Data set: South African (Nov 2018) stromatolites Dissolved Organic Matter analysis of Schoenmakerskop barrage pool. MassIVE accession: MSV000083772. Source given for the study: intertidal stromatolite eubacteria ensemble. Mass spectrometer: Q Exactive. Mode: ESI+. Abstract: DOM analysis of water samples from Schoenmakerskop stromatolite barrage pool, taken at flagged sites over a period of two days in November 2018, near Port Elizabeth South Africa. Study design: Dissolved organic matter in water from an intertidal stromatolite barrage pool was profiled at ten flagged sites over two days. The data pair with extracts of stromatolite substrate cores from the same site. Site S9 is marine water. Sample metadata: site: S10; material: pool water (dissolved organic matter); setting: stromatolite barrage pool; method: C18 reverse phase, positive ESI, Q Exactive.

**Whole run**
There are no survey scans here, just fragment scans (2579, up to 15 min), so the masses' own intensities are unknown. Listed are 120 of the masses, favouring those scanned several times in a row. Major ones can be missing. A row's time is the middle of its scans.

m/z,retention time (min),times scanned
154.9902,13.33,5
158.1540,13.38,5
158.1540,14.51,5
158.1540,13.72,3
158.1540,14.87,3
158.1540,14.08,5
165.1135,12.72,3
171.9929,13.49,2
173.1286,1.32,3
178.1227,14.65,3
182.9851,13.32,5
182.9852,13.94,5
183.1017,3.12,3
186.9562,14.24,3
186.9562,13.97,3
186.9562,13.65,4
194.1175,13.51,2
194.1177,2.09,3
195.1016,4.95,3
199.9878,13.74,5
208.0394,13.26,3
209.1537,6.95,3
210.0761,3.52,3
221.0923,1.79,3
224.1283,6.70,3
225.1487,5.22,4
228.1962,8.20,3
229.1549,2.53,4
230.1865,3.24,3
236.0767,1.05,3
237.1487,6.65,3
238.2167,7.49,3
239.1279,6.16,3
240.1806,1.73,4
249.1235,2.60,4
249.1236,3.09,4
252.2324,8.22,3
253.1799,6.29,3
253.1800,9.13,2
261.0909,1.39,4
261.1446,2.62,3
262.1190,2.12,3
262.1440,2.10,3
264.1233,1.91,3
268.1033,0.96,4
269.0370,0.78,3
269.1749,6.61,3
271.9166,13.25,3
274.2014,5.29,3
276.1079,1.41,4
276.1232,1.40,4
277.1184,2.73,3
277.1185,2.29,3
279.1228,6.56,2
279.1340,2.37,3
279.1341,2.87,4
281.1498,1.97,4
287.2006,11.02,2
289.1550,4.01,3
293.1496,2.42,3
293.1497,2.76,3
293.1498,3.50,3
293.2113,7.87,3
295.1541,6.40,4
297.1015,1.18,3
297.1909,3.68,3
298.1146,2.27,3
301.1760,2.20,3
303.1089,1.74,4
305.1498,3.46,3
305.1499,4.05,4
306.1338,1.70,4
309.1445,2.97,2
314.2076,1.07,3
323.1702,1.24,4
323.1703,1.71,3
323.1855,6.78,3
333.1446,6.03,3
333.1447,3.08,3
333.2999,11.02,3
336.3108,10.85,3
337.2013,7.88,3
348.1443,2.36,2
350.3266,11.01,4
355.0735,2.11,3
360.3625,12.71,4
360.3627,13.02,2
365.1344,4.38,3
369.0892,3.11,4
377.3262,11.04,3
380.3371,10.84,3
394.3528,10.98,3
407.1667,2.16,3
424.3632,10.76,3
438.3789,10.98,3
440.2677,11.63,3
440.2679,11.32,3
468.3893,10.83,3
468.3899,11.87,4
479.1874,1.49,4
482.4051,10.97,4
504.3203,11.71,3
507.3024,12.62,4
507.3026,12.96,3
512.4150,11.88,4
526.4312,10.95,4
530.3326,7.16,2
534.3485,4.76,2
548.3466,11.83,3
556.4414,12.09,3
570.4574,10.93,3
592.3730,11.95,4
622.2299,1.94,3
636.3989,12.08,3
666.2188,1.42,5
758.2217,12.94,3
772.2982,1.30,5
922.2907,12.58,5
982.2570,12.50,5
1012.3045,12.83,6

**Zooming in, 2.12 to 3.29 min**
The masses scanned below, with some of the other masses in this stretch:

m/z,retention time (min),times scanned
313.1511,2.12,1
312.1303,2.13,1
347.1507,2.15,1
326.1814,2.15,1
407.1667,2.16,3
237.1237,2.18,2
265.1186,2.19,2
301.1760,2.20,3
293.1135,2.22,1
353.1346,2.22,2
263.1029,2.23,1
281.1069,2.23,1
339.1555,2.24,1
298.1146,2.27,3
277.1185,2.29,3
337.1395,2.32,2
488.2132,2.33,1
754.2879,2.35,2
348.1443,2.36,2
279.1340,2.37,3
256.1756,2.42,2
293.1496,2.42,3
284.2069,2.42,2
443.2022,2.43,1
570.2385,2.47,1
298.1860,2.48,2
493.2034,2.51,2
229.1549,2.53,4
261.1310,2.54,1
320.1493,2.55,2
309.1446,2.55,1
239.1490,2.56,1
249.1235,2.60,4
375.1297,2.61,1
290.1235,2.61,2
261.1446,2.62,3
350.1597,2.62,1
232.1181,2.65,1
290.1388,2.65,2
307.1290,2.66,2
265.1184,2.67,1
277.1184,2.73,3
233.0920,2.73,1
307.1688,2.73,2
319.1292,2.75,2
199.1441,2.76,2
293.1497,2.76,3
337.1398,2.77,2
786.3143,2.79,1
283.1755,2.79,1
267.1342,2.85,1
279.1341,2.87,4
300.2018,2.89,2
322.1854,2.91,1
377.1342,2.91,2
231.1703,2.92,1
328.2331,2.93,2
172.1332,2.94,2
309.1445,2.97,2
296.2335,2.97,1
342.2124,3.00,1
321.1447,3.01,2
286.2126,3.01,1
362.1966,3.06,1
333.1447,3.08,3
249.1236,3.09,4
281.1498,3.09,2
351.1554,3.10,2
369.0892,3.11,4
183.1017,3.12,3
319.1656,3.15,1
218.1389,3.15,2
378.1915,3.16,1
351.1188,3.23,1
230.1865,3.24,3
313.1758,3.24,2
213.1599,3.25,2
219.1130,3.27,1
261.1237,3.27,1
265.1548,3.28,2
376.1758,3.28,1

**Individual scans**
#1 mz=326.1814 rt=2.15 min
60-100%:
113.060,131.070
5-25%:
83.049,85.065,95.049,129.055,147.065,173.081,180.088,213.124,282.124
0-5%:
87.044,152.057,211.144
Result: Likely formula C13H24O8 ([M+NH4]+, ion C13H28NO8+). Confidence 0.99.
Annotated peaks: m/z 83.049 C5H7O+ | m/z 85.065 C5H9O+ | m/z 87.044 C4H7O2+ | m/z 95.049 C6H7O+ | m/z 113.060 C6H9O2+ | m/z 129.055 C6H9O3+ | m/z 131.070 C6H11O3+ | m/z 147.065 C6H11O4+ | m/z 173.081 C8H13O4+

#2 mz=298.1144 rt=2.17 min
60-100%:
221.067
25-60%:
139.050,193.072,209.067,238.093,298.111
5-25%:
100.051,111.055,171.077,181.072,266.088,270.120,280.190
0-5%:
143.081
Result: The ion is C11H16N5O5+. Confidence 1.00.
Annotated peaks: m/z 100.051 C3H6N3O+ | m/z 111.055 C5H7N2O+ | m/z 139.050 C6H7N2O2+ | m/z 171.077 C7H11N2O3+ | m/z 181.072 C7H9N4O2+ | m/z 193.072 C8H9N4O2+ | m/z 209.067 C8H9N4O3+ (C3H7NO2 lost) | m/z 221.067 C9H9N4O3+ (C2H7NO2 lost) | m/z 238.093 C9H12N5O3+ (C2H4O2 lost) | m/z 266.088 C10H12N5O4+ (CH4O lost) | m/z 270.120 C10H16N5O4+ (CO lost)

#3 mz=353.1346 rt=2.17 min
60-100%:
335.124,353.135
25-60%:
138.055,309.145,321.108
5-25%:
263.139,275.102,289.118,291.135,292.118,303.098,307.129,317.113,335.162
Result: The ion is C16H21N2O7+. Confidence 0.98.
Annotated peaks: m/z 138.055 C7H8NO2+ | m/z 263.139 C14H19N2O3+ (C2H2O4 lost) | m/z 275.102 C14H15N2O4+ (C2H6O3 lost) | m/z 289.118 C15H17N2O4+ (CH2O2 + H2O lost) | m/z 292.118 C15H18NO5+ (CH3NO2 lost) | m/z 303.098 C15H15N2O5+ | m/z 307.129 C15H19N2O5+ (CH2O2 lost) | m/z 309.145 C15H21N2O5+ (CO2 lost) | m/z 317.113 C16H17N2O5+ (2 H2O lost) | m/z 321.108 C15H17N2O6+ (CH4O lost) | m/z 335.124 C16H19N2O6+ (H2O lost) | m/z 353.135 precursor

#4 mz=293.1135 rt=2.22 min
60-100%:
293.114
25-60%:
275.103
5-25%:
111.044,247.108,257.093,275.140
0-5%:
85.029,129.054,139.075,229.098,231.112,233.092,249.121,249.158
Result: The ion is C14H17N2O5+. Confidence 0.99.
Annotated peaks: m/z 85.029 C4H5O2+ | m/z 111.044 C6H7O2+ | m/z 129.054 C6H9O3+ | m/z 139.075 C8H11O2+ | m/z 229.098 C13H13N2O2+ (CH2O2 + H2O lost) | m/z 231.112 C13H15N2O2+ (CH2O3 lost) | m/z 233.092 C12H13N2O3+ (C2H4O2 lost) | m/z 247.108 C13H15N2O3+ (CH2O2 lost) | m/z 275.103 C14H15N2O4+ (H2O lost) | m/z 293.114 precursor

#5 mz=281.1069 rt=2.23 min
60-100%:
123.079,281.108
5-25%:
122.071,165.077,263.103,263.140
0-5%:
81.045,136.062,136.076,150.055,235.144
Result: Likely formula C12H16N4O2S ([M+H]+, ion C12H17N4O2S+). Confidence 0.70.
Possible structures (probability): Cc1ncc(Cn2c(C)c(CCO)sc2=O)c(N)n1 as [M+H]+ (0.37) | Cc1ncc(C[n+]2csc(C(O)CO)c2C)c(N)n1 as [M]+ (0.09) | none of these (0.54)
Annotated peaks: m/z 81.045 C4H5N2+ | m/z 122.071 C6H8N3+ | m/z 123.079 C6H9N3+• | m/z 136.076 C8H10NO+ | m/z 165.077 C7H9N4O+ | m/z 281.108 precursor

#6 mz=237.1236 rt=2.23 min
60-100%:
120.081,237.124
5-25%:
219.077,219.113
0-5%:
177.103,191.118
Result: Likely formula C12H16N2O3 ([M+H]+, ion C12H17N2O3+). Confidence 0.93. Class: Carboxylic acids and derivatives.
Possible structures for C12H16N2O3 [M+H]+ (probability): 2-(ethylcarbamoylamino)-3-phenylpropanoic acid, CCNC(=O)NC(Cc1ccccc1)C(=O)O (0.14) | Ala-phe, CC(N)C(=O)NC(Cc1ccccc1)C(=O)O (0.11) | beta-Ala-Phe, NCCC(=O)NC(Cc1ccccc1)C(=O)O (0.05) | none of these (0.70)
Annotated peaks: m/z 120.081 C8H10N+ | m/z 219.113 C12H15N2O2+ (H2O lost) | m/z 237.124 precursor

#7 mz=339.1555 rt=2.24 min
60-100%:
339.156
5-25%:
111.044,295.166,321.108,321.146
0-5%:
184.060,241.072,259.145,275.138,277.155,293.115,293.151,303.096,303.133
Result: Tentative composition C16H23N2O6+. A better scan would help confirm this. Confidence 0.89.
Annotated peaks: m/z 111.044 C6H7O2+ | m/z 184.060 C8H10NO4+ | m/z 277.155 C15H21N2O3+ (CH2O3 lost) | m/z 295.166 C15H23N2O4+ (CO2 lost) | m/z 303.133 C16H19N2O4+ (2 H2O lost) | m/z 339.156 precursor

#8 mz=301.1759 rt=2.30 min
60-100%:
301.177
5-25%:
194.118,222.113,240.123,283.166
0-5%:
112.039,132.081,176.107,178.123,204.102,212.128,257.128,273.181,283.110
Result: The ion is C14H25N2O5+. Confidence 0.94.
Annotated peaks: m/z 112.039 C5H6NO2+ | m/z 132.081 C9H10N+ | m/z 176.107 C11H14NO+ | m/z 178.123 C11H16NO+ | m/z 194.118 C11H16NO2+ | m/z 204.102 C12H14NO2+ | m/z 212.128 C11H18NO3+ (C3H7NO2 lost) | m/z 222.113 C12H16NO3+ | m/z 240.123 C12H18NO4+ (C2H7NO lost) | m/z 273.181 C13H25N2O4+ (CO lost) | m/z 283.166 C14H23N2O4+ (H2O lost) | m/z 301.177 precursor

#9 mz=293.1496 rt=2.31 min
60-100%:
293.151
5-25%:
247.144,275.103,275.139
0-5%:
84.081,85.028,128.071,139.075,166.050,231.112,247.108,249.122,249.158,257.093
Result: The ion is C15H21N2O4+. Confidence 0.97.
Annotated peaks: m/z 84.081 C5H10N+ | m/z 85.028 C4H5O2+ | m/z 128.071 C6H10NO2+ | m/z 139.075 C8H11O2+ | m/z 166.050 C8H8NO3+ | m/z 231.112 C13H15N2O2+ (C2H6O2 lost) | m/z 247.108 C13H15N2O3+ (C2H6O lost) | m/z 247.144 C14H19N2O2+ (CH2O2 lost) | m/z 275.139 C15H19N2O3+ (H2O lost) | m/z 293.151 precursor

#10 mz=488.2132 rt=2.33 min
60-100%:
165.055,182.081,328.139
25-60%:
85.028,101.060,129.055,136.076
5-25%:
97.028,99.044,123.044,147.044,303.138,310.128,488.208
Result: The ion is C22H34NO11+. Confidence 0.99. Class: Carboxylic acids and derivatives.
Annotated peaks: m/z 85.028 C4H5O2+ | m/z 97.028 C5H5O2+ | m/z 99.044 C5H7O2+ | m/z 101.060 C5H9O2+ | m/z 123.044 C7H7O2+ | m/z 129.055 C6H9O3+ | m/z 136.076 C8H10NO+ | m/z 147.044 C9H7O2+ | m/z 165.055 C9H9O3+ | m/z 182.081 C9H12NO3+ | m/z 310.128 C15H20NO6+ | m/z 328.139 C15H22NO7+ | m/z 488.208 precursor

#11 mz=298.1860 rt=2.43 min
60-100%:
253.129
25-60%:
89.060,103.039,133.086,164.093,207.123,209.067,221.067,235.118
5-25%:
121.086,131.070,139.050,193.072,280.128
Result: Likely formula C12H24O7 ([M+NH4]+, ion C12H28NO7+). A better scan would help confirm this. Confidence 0.74.
Possible structures for C12H24O7 [M+NH4]+ (probability): CCOC(=O)COCCOCCOCCOCCO (0.21) | none of these (0.79)
Annotated peaks: m/z 89.060 C4H9O2+ | m/z 103.039 C4H7O3+ | m/z 131.070 C6H11O3+ | m/z 133.086 C6H13O3+ | m/z 207.123 C9H19O5+ (C3H9NO2 lost) | m/z 235.118 C10H19O6+ | m/z 253.129 C10H21O7+ (C2H7N lost)

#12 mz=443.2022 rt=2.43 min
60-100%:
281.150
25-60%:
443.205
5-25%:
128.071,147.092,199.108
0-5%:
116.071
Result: Tentative composition C20H31N2O9+. Confidence 0.68.
Annotated peaks: m/z 128.071 C6H10NO2+ | m/z 147.092 C9H11N2+ | m/z 199.108 C9H15N2O3+ | m/z 281.150 C14H21N2O4+ | m/z 443.205 precursor

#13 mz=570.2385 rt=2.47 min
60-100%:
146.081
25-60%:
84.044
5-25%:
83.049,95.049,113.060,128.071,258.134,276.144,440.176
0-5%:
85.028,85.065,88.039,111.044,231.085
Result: Tentative composition C23H40NO15+. Confidence 0.82.
Annotated peaks: m/z 83.049 C5H7O+ | m/z 84.044 C4H6NO+ | m/z 85.028 C4H5O2+ | m/z 95.049 C6H7O+ | m/z 113.060 C6H9O2+ | m/z 128.071 C6H10NO2+ | m/z 146.081 C6H12NO3+ | m/z 231.085 C10H15O6+ | m/z 258.134 C12H20NO5+ | m/z 276.144 C12H22NO6+ | m/z 440.176 C17H30NO12+

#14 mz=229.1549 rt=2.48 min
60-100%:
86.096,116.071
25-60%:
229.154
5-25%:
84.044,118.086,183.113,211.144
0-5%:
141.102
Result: Tentatively H-Ile-Pro-OH, CCC(C)C(N)C(=O)N1CCCC1C(=O)O or a related isomer (C11H20N2O3, [M+H]+). Confidence 0.50. Class: Carboxylic acids and derivatives.
Possible structures for C11H20N2O3 [M+H]+ (probability): H-Ile-Pro-OH, CCC(C)C(N)C(=O)N1CCCC1C(=O)O (0.18) | Leucylproline, CC(C)CC(N)C(=O)N1CCCC1C(=O)O (0.14) | none of these (0.68)
Annotated peaks: m/z 84.044 C4H6NO+ | m/z 86.096 C5H12N+ | m/z 116.071 C5H10NO2+ | m/z 118.086 C5H12NO2+ | m/z 183.113 C9H15N2O2+ (C2H6O lost) | m/z 211.144 C11H19N2O2+ (H2O lost) | m/z 229.154 precursor

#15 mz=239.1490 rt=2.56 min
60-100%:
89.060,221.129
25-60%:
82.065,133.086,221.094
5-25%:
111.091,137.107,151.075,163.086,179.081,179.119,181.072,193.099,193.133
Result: Likely formula C10H22O6 ([M+H]+, ion C10H23O6+).

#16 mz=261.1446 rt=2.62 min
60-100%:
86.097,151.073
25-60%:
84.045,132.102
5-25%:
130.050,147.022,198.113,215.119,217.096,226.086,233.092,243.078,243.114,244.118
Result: Likely formula C11H20N2O5 ([M+H]+, ion C11H21N2O5+). Confidence 0.95. Class: Carboxylic acids and derivatives.
Annotated peaks: m/z 84.045 C4H6NO+ | m/z 86.097 C5H12N+ | m/z 130.050 C5H8NO3+ | m/z 132.102 C6H14NO2+ | m/z 198.113 C10H16NO3+ (CH5NO2 lost) | m/z 244.118 C11H18NO5+ (NH3 lost)

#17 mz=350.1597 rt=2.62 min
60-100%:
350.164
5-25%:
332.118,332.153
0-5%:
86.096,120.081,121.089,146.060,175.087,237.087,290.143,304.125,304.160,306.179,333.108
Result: By mass alone: 120.081 C8H10N+, 86.096 C5H12N+. Possible markers: 120.081 (phenylalanine immonium), 86.096 (leucine or isoleucine immonium). No confident formula. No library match.

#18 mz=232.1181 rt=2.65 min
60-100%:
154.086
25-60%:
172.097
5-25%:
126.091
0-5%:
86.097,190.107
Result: Likely formula C10H17NO5 ([M+H]+, ion C10H18NO5+). Confidence 0.90. Class: Carboxylic acids and derivatives.
Annotated peaks: m/z 86.097 C5H12N+ | m/z 126.091 C7H12NO+ | m/z 154.086 C8H12NO2+ (C2H6O3 lost) | m/z 172.097 C8H14NO3+ (C2H4O2 lost) | m/z 190.107 C8H16NO4+ (C2H2O lost)

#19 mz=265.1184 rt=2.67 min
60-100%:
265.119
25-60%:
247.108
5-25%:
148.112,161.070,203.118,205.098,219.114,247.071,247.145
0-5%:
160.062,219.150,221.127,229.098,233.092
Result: Tentative composition C13H17N2O4+. Confidence 0.75.
Annotated peaks: m/z 148.112 C10H14N+ | m/z 203.118 C12H15N2O+ (CH2O3 lost) | m/z 233.092 C12H13N2O3+ (CH4O lost) | m/z 247.108 C13H15N2O3+ (H2O lost) | m/z 265.119 precursor

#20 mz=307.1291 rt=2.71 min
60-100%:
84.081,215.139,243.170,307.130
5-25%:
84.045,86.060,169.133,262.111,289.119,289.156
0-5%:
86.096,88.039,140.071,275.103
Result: Tentative composition C15H19N2O5+.

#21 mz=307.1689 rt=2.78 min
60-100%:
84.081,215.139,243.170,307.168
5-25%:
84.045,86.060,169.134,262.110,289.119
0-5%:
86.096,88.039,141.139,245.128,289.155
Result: Tentative formulas, best first: C13H27N2O4S+ 0.89. Top candidate: [M+H]+ of C13H26N2O4S. If C13H27N2O4S+: peaks explained: 262.110 C11H20NO4S+, 243.170 C12H23N2O3+, 215.139 C10H19N2O3+, 169.134 C9H17N2O+, 86.060 C4H8NO+, 84.081 C5H10N+, 84.045 C4H6NO+. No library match.

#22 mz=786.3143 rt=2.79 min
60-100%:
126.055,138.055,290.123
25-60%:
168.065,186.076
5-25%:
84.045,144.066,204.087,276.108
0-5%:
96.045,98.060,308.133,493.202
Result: By mass alone: 168.065 C8H10NO3+, 144.066 C6H10NO3+, 138.055 C7H8NO2+, 126.055 C6H8NO2+, 84.045 C4H6NO+. No confident formula. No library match.

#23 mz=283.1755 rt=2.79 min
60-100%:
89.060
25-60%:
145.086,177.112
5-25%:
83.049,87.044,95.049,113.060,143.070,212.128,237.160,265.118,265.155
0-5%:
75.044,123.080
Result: Tentative formulas, best first: C12H27O7+ 0.81. Top candidate: [M+H]+ of C12H26O7. If C12H27O7+: assigned product ions: 177.112 C8H17O4+, 145.086 C7H13O3+, 143.070 C7H11O3+, 123.080 C8H11O+, 113.060 C6H9O2+, 95.049 C6H7O+, 89.060 C4H9O2+, 87.044 C4H7O2+, 83.049 C5H7O+, 75.044 C3H7O2+. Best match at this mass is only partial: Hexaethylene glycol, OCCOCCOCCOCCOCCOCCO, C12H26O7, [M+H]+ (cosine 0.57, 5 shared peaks).

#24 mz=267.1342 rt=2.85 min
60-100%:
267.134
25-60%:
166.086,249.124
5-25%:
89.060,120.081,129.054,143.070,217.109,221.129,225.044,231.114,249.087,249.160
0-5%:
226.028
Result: Tentatively H-Thr-Phe-OH, CC(O)C(N)C(=O)NC(Cc1ccccc1)C(=O)O or a related isomer (C13H18N2O4, [M+H]+). Confidence 0.54. Class: Carboxylic acids and derivatives.
Possible structures for C13H18N2O4 [M+H]+ (probability): H-Thr-Phe-OH, CC(O)C(N)C(=O)NC(Cc1ccccc1)C(=O)O (0.20) | NCC(O)CC(=O)NC(Cc1ccccc1)C(=O)O (in silico) (0.04) | none of these (0.76)
Annotated peaks: m/z 89.060 C4H9O2+ | m/z 120.081 C8H10N+ | m/z 129.054 C6H9O3+ | m/z 143.070 C7H11O3+ | m/z 166.086 C9H12NO2+ | m/z 221.129 C12H17N2O2+ (CH2O2 lost) | m/z 249.124 C13H17N2O3+ (H2O lost) | m/z 267.134 precursor

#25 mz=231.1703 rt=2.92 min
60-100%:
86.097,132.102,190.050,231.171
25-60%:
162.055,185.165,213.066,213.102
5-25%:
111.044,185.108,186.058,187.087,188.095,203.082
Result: Likely formula C11H22N2O3 ([M+H]+, ion C11H23N2O3+).

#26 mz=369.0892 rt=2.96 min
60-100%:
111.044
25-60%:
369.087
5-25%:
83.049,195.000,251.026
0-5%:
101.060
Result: Tentative formulas, best first: C10H17N4O11+ 0.65. Top candidate: [M+H]+ of C10H16N4O11. If C10H17N4O11+: peaks explained: 251.026 C5H7N4O8+, 111.044 C6H7O2+, 83.049 C5H7O+. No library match.

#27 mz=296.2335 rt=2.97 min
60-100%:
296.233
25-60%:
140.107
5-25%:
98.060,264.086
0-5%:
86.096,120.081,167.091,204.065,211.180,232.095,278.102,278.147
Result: By mass alone: 140.107 C8H14NO+, 98.060 C5H8NO+, 86.096 C5H12N+. No confident formula. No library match.

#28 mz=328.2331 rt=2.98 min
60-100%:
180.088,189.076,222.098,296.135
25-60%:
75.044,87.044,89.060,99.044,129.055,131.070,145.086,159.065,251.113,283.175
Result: Tentative composition C14H34NO7+. A better scan would help confirm this.

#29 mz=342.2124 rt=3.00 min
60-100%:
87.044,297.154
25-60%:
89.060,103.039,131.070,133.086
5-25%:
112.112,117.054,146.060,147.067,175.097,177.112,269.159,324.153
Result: Likely formula C14H28O8 ([M+NH4]+, ion C14H32NO8+). Confidence 0.89.
Possible structures for C14H28O8 [M+NH4]+ (probability): CCOC(=O)COCCOCCOCCOCCOCCO (0.11) | formylmethyl hexaethylene glycol, O=CCOCCOCCOCCOCCOCCOCCO (0.09) | none of these (0.80)
Annotated peaks: m/z 87.044 C4H7O2+ | m/z 89.060 C4H9O2+ | m/z 103.039 C4H7O3+ | m/z 117.054 C5H9O3+ | m/z 131.070 C6H11O3+ | m/z 133.086 C6H13O3+ | m/z 175.097 C8H15O4+ | m/z 177.112 C8H17O4+ | m/z 269.159 C11H25O7+ (C3H7NO lost) | m/z 297.154 C12H25O8+ (C2H7N lost)

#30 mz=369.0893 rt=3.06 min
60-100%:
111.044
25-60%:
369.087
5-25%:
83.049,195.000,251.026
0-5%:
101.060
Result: Tentative formulas, best first: C20H18O5P+ 0.70. Top candidate: [M+H]+ of C20H17O5P. If C20H18O5P+: assigned product ions: 111.044 C6H7O2+, 83.049 C5H7O+. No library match.

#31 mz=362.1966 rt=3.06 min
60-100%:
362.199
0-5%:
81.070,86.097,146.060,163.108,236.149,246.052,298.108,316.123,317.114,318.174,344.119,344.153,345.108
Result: By mass alone: 163.108 C6H15N2O3+, 86.097 C5H12N+, 81.070 C6H9+. Possible markers: 86.097 (leucine or isoleucine immonium). No confident formula. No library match.

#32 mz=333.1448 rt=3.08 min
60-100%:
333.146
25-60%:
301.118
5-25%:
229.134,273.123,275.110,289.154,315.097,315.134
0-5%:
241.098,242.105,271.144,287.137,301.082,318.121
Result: Likely formula C17H20N2O5 ([M+H]+, ion C17H21N2O5+). Confidence 0.89.
Annotated peaks: m/z 229.134 C14H17N2O+ | m/z 271.144 C16H19N2O2+ (CH2O3 lost) | m/z 273.123 C15H17N2O3+ (C2H4O2 lost) | m/z 289.154 C16H21N2O3+ (CO2 lost) | m/z 301.118 C16H17N2O4+ (CH4O lost) | m/z 315.134 C17H19N2O4+ (H2O lost) | m/z 318.121 C16H18N2O5+• | m/z 333.146 precursor

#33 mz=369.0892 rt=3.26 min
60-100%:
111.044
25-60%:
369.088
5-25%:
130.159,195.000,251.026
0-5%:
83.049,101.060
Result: Tentative formulas, best first: C10H17N4O11+ 0.62. Top candidate: [M+H]+ of C10H16N4O11. If C10H17N4O11+: peaks explained: 251.026 C5H7N4O8+, 111.044 C6H7O2+, 83.049 C5H7O+. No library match.

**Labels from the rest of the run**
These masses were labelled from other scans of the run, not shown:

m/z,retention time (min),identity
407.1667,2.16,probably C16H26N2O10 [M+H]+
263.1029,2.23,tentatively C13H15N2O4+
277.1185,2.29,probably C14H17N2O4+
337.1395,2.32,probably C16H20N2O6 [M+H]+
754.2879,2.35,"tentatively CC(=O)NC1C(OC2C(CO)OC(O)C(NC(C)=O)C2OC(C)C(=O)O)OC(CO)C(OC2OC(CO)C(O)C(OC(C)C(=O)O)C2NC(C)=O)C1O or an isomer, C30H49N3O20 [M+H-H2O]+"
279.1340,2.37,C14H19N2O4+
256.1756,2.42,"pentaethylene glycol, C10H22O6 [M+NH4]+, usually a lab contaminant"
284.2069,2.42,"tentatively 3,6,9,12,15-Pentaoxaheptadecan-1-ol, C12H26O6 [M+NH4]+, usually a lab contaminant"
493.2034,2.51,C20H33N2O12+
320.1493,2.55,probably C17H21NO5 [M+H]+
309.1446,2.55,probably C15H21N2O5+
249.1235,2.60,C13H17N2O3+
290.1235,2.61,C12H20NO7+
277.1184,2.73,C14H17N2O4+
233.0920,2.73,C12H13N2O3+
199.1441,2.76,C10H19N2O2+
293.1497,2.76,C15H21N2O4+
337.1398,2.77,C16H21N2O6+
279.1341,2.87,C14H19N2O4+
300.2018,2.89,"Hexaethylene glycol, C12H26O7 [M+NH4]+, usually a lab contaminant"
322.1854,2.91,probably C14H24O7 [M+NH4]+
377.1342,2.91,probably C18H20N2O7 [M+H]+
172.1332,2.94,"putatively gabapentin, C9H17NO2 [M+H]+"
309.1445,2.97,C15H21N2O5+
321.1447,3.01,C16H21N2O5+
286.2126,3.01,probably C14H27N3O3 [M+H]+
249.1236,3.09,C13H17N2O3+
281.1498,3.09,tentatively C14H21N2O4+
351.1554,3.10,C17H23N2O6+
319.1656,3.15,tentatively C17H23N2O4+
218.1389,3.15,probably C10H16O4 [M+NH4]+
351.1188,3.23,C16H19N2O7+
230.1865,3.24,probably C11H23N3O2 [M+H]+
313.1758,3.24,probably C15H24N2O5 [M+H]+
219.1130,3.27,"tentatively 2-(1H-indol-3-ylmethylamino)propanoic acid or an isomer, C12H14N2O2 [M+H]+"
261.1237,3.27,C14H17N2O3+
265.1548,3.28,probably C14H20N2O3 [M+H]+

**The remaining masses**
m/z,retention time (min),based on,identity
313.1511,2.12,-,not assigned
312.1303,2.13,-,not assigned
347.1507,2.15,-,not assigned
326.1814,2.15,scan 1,probably C13H24O8 [M+NH4]+
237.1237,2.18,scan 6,probably C12H16N2O3 [M+H]+
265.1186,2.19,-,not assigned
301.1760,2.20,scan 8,C14H25N2O5+
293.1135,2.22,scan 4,C14H17N2O5+
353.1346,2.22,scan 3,C16H21N2O7+
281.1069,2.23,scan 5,probably C12H16N4O2S [M+H]+
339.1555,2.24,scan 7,tentatively C16H23N2O6+
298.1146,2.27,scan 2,C11H16N5O5+
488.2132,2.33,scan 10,C22H34NO11+
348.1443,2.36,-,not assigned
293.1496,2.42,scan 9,C15H21N2O4+
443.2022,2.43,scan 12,tentatively C20H31N2O9+
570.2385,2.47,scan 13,tentatively C23H40NO15+
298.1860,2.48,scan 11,probably C12H24O7 [M+NH4]+
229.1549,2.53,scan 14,"tentatively H-Ile-Pro-OH or an isomer, C11H20N2O3 [M+H]+"
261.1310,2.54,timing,"probably [M+Na]+ of the molecule that gives 239.1490 (C10H22O6), in a PEG-type series, so probably a contaminant"
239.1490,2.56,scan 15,"probably C10H22O6 [M+H]+, in a PEG-type series, so probably a contaminant"
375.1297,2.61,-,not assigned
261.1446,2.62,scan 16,probably C11H20N2O5 [M+H]+
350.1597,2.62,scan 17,not assigned
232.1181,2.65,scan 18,probably C10H17NO5 [M+H]+
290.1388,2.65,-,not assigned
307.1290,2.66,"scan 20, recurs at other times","tentatively C15H19N2O5+ (perhaps background, or a peak's tail)"
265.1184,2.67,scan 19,tentatively C13H17N2O4+
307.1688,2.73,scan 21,not assigned
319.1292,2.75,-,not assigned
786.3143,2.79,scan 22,not assigned
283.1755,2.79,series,"likely an ethoxylated polymer, in a series 44.026 Da apart in neutral mass"
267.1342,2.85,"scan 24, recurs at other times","tentatively H-Thr-Phe-OH or an isomer, C13H18N2O4 [M+H]+ (perhaps background, or a peak's tail)"
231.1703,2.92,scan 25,probably C11H22N2O3 [M+H]+
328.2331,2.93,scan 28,"tentatively C14H34NO7+, in a PEG-type series, so probably a contaminant"
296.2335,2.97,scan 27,not assigned
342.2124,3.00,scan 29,probably C14H28O8 [M+NH4]+
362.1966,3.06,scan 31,not assigned
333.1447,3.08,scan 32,probably C17H20N2O5 [M+H]+
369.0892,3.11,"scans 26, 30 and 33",not assigned
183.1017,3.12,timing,probably [M+H-H2O]+ of the molecule that gives 218.1389 (C10H16O4)
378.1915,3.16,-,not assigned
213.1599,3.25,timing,probably [M+H-NH3]+ of the molecule that gives 230.1865 (C11H23N3O2)
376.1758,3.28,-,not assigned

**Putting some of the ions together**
- At 2.56 min, 2 masses probably come from one molecule, C10H22O6, in a PEG-type series, so probably a contaminant: 239.1490 [M+H]+ and 261.1310 [M+Na]+.
- At 3.15 min, 2 masses probably come from one molecule, C10H16O4: 218.1389 [M+NH4]+ and 183.1017 [M+H-H2O]+.
- At 3.24 min, 2 masses probably come from one molecule, C11H23N3O2: 230.1865 [M+H]+ and 213.1599 [M+H-NH3]+.